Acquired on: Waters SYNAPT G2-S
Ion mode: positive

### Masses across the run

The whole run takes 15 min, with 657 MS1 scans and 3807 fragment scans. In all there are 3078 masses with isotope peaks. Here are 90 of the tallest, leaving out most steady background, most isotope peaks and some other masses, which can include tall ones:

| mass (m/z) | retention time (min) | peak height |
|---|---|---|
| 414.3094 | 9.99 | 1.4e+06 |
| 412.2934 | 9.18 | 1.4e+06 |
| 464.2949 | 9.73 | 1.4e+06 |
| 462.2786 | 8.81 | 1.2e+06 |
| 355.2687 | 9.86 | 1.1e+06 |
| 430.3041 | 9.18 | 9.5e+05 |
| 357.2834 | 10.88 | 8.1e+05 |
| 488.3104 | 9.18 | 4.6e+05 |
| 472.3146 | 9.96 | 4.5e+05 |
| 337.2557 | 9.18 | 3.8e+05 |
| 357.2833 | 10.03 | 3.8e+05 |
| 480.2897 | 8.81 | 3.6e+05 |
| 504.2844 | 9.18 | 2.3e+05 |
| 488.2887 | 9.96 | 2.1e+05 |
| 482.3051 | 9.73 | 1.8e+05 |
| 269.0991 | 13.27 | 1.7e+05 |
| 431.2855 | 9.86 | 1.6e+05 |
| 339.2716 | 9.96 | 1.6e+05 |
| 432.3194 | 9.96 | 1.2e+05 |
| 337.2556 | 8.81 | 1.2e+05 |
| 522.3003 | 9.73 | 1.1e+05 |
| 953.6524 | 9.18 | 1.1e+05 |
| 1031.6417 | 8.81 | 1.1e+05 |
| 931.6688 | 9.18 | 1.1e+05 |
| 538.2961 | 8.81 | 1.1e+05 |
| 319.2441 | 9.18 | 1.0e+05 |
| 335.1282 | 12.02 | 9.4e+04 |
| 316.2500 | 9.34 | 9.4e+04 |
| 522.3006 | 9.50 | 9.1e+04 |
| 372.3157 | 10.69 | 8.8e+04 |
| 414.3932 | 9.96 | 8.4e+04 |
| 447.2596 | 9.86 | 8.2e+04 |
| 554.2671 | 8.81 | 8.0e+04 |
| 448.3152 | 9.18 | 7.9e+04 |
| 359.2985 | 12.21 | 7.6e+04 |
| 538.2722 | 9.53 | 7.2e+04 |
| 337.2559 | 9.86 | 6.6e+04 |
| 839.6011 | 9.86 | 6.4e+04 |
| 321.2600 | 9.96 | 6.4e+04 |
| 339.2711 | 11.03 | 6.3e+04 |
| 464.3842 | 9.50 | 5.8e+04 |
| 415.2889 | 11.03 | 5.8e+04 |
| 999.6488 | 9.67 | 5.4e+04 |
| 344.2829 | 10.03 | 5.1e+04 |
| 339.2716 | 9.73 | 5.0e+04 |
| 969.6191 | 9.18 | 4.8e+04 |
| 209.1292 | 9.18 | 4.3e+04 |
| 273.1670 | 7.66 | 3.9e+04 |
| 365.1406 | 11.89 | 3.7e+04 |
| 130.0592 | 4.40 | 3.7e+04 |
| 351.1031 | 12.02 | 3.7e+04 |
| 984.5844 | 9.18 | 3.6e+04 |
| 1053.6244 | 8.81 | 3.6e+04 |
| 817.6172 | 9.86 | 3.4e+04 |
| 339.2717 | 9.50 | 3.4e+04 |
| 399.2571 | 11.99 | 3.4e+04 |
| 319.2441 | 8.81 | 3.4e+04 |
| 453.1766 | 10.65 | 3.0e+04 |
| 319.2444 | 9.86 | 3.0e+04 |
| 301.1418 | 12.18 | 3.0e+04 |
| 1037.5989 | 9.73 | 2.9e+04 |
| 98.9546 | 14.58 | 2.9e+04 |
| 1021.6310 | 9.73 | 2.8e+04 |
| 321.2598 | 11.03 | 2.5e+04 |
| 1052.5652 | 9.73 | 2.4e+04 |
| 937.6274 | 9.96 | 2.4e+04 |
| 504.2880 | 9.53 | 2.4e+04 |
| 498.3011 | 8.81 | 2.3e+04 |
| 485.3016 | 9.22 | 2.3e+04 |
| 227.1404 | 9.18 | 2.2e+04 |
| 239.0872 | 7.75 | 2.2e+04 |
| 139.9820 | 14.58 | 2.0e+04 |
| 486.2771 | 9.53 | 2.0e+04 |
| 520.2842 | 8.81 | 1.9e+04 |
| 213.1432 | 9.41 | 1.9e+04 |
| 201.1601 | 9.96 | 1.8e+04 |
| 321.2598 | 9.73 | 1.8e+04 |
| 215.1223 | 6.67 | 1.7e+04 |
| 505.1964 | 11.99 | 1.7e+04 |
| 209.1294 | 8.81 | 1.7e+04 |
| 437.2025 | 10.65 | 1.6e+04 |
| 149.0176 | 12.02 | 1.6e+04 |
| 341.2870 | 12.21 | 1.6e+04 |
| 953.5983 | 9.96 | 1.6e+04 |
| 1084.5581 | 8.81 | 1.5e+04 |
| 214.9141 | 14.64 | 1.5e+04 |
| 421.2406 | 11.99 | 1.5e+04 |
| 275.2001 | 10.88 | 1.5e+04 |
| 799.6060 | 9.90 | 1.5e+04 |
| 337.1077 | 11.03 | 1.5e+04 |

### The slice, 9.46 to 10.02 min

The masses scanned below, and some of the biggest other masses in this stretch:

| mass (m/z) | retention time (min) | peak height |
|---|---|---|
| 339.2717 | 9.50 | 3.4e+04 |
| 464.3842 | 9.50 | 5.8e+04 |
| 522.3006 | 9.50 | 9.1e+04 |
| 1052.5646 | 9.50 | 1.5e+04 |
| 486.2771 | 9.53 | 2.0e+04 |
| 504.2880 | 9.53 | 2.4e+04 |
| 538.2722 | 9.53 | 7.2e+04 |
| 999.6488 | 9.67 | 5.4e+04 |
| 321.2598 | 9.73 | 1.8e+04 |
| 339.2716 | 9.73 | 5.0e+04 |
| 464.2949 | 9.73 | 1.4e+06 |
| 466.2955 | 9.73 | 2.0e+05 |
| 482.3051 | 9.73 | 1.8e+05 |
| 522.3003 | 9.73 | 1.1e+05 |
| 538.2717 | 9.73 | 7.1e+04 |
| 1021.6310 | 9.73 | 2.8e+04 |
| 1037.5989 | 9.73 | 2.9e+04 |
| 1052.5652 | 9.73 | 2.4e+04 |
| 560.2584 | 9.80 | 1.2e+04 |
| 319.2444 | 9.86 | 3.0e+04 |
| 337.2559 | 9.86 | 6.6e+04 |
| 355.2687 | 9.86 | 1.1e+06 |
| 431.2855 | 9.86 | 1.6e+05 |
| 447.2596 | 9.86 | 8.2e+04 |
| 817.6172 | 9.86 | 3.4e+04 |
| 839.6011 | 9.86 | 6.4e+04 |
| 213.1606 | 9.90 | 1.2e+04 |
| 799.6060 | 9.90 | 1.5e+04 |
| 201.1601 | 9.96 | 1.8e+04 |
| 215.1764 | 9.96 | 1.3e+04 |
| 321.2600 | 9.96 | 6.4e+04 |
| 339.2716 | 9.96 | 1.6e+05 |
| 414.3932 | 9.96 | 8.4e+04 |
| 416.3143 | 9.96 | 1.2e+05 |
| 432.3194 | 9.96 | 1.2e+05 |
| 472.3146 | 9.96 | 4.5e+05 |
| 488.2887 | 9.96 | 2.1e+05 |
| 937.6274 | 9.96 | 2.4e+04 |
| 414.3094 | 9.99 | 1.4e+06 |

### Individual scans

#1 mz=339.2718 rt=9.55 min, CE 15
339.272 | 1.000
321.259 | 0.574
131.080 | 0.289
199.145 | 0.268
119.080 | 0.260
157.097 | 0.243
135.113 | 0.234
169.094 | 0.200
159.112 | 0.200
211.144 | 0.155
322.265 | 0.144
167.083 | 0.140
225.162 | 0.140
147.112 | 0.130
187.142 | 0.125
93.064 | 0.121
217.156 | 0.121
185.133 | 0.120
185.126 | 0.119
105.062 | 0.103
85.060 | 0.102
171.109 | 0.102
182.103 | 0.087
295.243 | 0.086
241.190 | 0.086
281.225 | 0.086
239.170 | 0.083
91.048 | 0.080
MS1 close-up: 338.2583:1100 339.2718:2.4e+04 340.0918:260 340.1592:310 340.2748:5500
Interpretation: Neutral losses: H2O to 321.259. No confident formula. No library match.

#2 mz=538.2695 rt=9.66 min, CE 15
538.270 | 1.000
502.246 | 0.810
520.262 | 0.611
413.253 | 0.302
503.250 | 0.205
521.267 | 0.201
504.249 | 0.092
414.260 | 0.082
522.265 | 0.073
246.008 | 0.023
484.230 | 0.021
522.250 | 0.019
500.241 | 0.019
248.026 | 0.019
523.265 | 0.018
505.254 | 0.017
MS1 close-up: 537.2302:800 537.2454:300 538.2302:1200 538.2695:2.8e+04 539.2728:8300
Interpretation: Level 4: C28H33F2N7O2 | [M+H]+.
Peaks:
- 520.262 C28H32F2N7O+ (loss of H2O)
- 538.270 C28H34F2N7O2+ precursor

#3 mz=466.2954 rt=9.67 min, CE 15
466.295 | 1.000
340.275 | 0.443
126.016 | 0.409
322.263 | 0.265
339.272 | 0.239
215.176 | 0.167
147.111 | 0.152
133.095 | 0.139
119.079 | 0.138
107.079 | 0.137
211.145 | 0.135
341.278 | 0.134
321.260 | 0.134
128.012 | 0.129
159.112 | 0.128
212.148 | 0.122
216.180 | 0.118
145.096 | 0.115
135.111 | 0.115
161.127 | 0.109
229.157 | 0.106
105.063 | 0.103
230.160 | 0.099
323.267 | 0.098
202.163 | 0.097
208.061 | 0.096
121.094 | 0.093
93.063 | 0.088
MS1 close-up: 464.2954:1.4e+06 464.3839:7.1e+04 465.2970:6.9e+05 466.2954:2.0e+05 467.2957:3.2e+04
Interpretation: Tentative composition C26H44NO4S+. This spectrum alone may not be enough to confirm it.

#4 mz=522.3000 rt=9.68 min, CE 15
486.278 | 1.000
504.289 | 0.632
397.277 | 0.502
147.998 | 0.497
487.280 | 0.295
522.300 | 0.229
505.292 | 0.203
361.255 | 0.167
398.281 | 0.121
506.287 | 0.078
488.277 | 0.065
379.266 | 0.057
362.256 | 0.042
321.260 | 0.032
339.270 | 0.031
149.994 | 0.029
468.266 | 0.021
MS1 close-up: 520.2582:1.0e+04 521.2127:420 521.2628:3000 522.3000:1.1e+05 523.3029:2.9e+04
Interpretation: Neutral losses: H2O to 504.289, 2 H2O to 486.278. Candidate ion formulas, none certain: C27H44N3O5S+, score 0.27. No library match. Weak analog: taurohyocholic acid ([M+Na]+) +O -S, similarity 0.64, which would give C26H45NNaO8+.

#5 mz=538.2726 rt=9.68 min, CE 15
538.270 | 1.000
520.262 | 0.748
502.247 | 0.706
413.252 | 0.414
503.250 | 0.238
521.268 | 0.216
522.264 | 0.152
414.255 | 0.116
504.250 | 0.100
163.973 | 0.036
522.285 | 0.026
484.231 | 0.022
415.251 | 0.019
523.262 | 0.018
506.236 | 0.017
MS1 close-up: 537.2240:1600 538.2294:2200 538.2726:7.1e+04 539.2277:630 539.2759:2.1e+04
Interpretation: Neutral losses: H2O to 520.262, 2 H2O to 502.247. No confident formula. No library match.

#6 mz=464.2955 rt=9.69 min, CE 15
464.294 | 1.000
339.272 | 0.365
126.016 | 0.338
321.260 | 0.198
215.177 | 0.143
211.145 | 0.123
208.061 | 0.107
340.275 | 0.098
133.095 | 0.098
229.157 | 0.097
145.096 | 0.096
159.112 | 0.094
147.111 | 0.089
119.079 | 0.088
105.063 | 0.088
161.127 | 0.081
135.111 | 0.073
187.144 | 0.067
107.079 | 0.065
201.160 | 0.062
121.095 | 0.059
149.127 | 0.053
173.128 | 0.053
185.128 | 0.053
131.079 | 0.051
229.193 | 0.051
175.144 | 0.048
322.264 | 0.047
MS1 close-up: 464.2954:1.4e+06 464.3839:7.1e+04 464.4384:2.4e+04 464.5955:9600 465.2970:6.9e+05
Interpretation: No confident formula. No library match.

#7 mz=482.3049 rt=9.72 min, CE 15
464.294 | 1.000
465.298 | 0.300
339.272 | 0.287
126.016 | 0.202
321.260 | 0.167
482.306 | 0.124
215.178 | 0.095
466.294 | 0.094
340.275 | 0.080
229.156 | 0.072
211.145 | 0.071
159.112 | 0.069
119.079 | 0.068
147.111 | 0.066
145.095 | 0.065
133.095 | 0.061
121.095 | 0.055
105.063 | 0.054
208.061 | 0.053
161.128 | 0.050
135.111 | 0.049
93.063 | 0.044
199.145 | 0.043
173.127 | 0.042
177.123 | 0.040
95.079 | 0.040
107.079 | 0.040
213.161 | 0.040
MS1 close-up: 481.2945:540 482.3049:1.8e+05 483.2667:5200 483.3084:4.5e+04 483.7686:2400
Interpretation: Neutral losses: H2O to 464.294. Candidate ion formulas, none certain: C25H44N3O4S+, score 0.46. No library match.

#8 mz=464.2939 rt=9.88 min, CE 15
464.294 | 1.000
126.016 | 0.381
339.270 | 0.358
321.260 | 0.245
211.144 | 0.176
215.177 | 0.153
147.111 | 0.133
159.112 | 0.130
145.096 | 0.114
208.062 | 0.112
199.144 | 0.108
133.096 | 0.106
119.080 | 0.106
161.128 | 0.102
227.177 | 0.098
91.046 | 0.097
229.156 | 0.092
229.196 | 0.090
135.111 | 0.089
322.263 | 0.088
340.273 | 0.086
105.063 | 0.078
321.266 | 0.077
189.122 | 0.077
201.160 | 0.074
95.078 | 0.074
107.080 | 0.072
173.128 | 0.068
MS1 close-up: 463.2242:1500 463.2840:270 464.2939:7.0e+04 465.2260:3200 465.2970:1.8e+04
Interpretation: No confident formula. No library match.

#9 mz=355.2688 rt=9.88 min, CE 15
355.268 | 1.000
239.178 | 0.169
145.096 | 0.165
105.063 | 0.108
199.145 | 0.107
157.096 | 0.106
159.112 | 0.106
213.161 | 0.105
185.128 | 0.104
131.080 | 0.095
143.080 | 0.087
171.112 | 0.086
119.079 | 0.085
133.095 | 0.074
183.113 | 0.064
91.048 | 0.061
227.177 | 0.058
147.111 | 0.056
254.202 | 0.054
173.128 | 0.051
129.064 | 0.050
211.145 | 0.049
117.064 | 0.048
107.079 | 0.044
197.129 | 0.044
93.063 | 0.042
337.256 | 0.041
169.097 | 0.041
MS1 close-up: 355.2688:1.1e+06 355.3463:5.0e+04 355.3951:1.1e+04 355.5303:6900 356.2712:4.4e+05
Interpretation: Tentative composition C18H35N4O3+. This spectrum alone may not be enough to confirm it. Estimated probability 0.71.
Peaks:
- 117.064 C4H9N2O2+
- 119.079 C4H11N2O2+
- 129.064 C5H9N2O2+
- 131.080 C5H11N2O2+
- 133.095 C5H13N2O2+
- 143.080 C6H11N2O2+
- 145.096 C6H13N2O2+
- 147.111 C6H15N2O2+
- 157.096 C7H13N2O2+ (loss of C11H22N2O)
- 159.112 C7H15N2O2+ (loss of C11H20N2O)
- 169.097 C8H13N2O2+ (loss of C10H22N2O)
- 171.112 C8H15N2O2+ (loss of C10H20N2O)
- 173.128 C8H17N2O2+ (loss of C10H18N2O)
- 183.113 C9H15N2O2+ (loss of C9H20N2O)
- 185.128 C9H17N2O2+ (loss of C9H18N2O)
- 197.129 C10H17N2O2+ (loss of C8H18N2O)
- 199.145 C10H19N2O2+ (loss of C8H16N2O)
- 337.256 C18H33N4O2+ (loss of H2O)
- 355.268 C18H35N4O3+ precursor

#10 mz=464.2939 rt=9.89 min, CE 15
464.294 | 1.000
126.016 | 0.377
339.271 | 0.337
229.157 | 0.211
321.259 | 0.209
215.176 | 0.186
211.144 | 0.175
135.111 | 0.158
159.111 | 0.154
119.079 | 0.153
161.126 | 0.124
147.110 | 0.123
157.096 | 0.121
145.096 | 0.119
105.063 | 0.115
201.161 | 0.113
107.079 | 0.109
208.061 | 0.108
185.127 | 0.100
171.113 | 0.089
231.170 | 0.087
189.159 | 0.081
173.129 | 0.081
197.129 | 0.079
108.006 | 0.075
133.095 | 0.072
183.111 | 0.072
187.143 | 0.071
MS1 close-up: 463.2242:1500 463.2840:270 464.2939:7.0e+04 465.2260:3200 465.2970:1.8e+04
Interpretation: No confident formula. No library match.

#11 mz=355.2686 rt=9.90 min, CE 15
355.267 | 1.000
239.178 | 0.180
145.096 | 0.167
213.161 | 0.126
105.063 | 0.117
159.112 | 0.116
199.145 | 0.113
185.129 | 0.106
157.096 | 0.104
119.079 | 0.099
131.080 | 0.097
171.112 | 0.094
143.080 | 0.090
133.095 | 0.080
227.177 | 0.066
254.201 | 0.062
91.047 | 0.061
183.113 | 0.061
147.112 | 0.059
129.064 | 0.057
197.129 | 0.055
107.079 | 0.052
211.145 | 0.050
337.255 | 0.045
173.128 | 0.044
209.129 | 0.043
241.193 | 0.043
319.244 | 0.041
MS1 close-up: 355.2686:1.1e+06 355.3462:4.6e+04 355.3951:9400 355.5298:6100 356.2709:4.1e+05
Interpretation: Neutral losses: H2O to 337.255. Candidate ion formulas, none certain: C18H35N4O3+, score 0.17. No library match.

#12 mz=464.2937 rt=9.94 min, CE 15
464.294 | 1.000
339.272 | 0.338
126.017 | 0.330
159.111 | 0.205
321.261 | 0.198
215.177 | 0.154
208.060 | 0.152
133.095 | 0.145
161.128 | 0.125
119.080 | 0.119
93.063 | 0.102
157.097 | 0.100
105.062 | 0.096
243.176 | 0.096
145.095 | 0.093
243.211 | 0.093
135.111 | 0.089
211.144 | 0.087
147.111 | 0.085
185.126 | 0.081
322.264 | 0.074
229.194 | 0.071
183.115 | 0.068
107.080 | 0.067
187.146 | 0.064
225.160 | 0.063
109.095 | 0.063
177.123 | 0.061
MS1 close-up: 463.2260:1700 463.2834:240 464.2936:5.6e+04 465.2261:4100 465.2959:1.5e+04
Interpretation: Candidate ion formulas, none certain: C25H42N3O3S+, score 0.18. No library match.

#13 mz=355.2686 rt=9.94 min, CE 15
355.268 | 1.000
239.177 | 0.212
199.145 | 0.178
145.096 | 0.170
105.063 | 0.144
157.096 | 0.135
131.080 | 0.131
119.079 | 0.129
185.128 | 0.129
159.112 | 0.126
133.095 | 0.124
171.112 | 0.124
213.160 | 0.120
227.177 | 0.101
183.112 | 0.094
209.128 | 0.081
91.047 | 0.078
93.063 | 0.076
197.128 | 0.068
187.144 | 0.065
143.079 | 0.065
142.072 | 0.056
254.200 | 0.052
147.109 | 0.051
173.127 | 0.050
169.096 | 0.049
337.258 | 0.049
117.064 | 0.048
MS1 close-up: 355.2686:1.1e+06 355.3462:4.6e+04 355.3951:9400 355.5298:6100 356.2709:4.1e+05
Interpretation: Tentative composition C18H35N4O3+. This spectrum alone may not be enough to confirm it. Estimated probability 0.56.
Peaks:
- 117.064 C4H9N2O2+
- 119.079 C4H11N2O2+
- 131.080 C5H11N2O2+
- 133.095 C5H13N2O2+
- 143.079 C6H11N2O2+
- 145.096 C6H13N2O2+
- 157.096 C7H13N2O2+ (loss of C11H22N2O)
- 159.112 C7H15N2O2+ (loss of C11H20N2O)
- 169.096 C8H13N2O2+ (loss of C10H22N2O)
- 171.112 C8H15N2O2+ (loss of C10H20N2O)
- 173.127 C8H17N2O2+ (loss of C10H18N2O)
- 183.112 C9H15N2O2+ (loss of C9H20N2O)
- 185.128 C9H17N2O2+ (loss of C9H18N2O)
- 187.144 C9H19N2O2+ (loss of C9H16N2O)
- 197.128 C10H17N2O2+ (loss of C8H18N2O)
- 209.128 C11H17N2O2+ (loss of C7H18N2O)
- 213.160 C11H21N2O2+ (loss of C7H14N2O)
- 239.177 C13H23N2O2+ (loss of C5H12N2O)
- 337.258 C18H33N4O2+ (loss of H2O)
- 355.268 C18H35N4O3+ precursor

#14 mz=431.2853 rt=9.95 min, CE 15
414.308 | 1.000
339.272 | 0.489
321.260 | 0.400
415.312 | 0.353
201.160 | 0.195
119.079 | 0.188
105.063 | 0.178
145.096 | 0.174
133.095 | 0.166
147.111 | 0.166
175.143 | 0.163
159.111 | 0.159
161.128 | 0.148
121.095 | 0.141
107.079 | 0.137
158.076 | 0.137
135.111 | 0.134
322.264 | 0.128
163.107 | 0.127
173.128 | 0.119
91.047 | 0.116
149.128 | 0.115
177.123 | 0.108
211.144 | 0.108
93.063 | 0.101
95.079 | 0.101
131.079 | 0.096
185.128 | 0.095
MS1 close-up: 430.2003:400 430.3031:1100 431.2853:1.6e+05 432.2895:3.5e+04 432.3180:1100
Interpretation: No confident formula. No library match.

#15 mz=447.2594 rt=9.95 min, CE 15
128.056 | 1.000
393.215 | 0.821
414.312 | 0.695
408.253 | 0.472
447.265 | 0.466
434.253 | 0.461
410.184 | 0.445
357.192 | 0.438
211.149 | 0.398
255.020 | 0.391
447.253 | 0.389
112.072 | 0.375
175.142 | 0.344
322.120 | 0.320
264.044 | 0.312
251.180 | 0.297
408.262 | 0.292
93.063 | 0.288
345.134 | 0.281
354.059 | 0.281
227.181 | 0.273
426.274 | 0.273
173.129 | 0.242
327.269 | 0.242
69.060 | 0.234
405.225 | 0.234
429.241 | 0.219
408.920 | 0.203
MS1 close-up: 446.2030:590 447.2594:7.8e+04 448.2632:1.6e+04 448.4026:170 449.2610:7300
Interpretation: No confident formula. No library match.

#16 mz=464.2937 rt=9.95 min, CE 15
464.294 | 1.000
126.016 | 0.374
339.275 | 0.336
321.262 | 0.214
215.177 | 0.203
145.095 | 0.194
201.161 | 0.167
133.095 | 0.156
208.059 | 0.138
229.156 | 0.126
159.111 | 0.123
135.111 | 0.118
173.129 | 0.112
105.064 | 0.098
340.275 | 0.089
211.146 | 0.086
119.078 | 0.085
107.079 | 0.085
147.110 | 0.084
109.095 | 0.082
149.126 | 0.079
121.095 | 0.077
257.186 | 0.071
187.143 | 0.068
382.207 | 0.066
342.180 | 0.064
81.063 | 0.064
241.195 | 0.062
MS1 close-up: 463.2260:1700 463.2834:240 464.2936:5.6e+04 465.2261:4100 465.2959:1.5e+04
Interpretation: No confident formula. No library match.

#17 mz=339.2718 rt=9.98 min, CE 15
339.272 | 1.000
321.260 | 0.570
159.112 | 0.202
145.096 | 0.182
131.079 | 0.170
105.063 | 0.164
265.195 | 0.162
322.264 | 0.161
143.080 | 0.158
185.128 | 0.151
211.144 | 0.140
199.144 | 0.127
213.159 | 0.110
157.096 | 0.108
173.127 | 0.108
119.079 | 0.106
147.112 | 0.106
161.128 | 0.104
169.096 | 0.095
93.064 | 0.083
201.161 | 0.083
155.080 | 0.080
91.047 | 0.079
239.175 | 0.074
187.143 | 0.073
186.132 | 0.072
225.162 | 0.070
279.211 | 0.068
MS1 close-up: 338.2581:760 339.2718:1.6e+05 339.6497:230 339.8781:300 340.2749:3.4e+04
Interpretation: Neutral losses: H2O to 321.260. No confident formula. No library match.

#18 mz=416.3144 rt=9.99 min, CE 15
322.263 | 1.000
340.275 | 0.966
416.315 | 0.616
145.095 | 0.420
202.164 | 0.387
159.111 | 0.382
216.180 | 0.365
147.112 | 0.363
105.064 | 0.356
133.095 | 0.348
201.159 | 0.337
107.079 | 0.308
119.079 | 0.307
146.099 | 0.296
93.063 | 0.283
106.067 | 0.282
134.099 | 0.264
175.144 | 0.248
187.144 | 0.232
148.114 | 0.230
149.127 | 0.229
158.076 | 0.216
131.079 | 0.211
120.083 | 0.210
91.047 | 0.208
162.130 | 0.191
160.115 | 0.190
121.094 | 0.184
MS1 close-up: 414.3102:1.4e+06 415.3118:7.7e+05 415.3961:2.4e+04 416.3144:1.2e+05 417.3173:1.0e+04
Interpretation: Tentative composition C26H42NO3+. This spectrum alone may not be enough to confirm it. Some main peaks are unassigned, so the spectrum may be mixed.

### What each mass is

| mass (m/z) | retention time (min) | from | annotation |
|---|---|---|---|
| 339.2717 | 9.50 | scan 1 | not assigned |
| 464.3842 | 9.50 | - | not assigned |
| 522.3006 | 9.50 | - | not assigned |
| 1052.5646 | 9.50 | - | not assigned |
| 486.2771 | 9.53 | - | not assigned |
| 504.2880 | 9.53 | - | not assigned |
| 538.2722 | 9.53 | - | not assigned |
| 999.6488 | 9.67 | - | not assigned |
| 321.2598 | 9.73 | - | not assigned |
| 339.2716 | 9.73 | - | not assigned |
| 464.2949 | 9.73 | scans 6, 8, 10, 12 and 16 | not assigned |
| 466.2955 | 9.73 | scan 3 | tentatively C26H44NO4S+ |
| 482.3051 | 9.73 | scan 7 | not assigned |
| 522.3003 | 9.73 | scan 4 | not assigned |
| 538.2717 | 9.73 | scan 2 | probably C28H33F2N7O2 [M+H]+ |
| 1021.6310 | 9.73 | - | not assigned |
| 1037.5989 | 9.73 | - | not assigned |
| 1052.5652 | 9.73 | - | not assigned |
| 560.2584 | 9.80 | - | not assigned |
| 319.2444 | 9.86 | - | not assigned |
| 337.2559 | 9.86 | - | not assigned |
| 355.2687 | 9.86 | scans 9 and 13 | tentatively C18H35N4O3+ |
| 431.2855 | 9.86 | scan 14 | not assigned |
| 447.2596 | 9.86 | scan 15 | not assigned |
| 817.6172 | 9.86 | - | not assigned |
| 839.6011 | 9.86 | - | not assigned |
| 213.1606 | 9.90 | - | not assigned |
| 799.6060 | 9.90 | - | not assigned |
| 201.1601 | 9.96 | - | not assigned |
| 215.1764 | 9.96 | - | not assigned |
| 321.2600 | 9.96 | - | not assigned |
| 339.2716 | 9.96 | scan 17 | not assigned |
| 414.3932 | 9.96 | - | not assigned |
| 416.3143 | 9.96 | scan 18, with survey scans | probably an isotope peak of 415.3116, and not the ion that its scan alone suggests |
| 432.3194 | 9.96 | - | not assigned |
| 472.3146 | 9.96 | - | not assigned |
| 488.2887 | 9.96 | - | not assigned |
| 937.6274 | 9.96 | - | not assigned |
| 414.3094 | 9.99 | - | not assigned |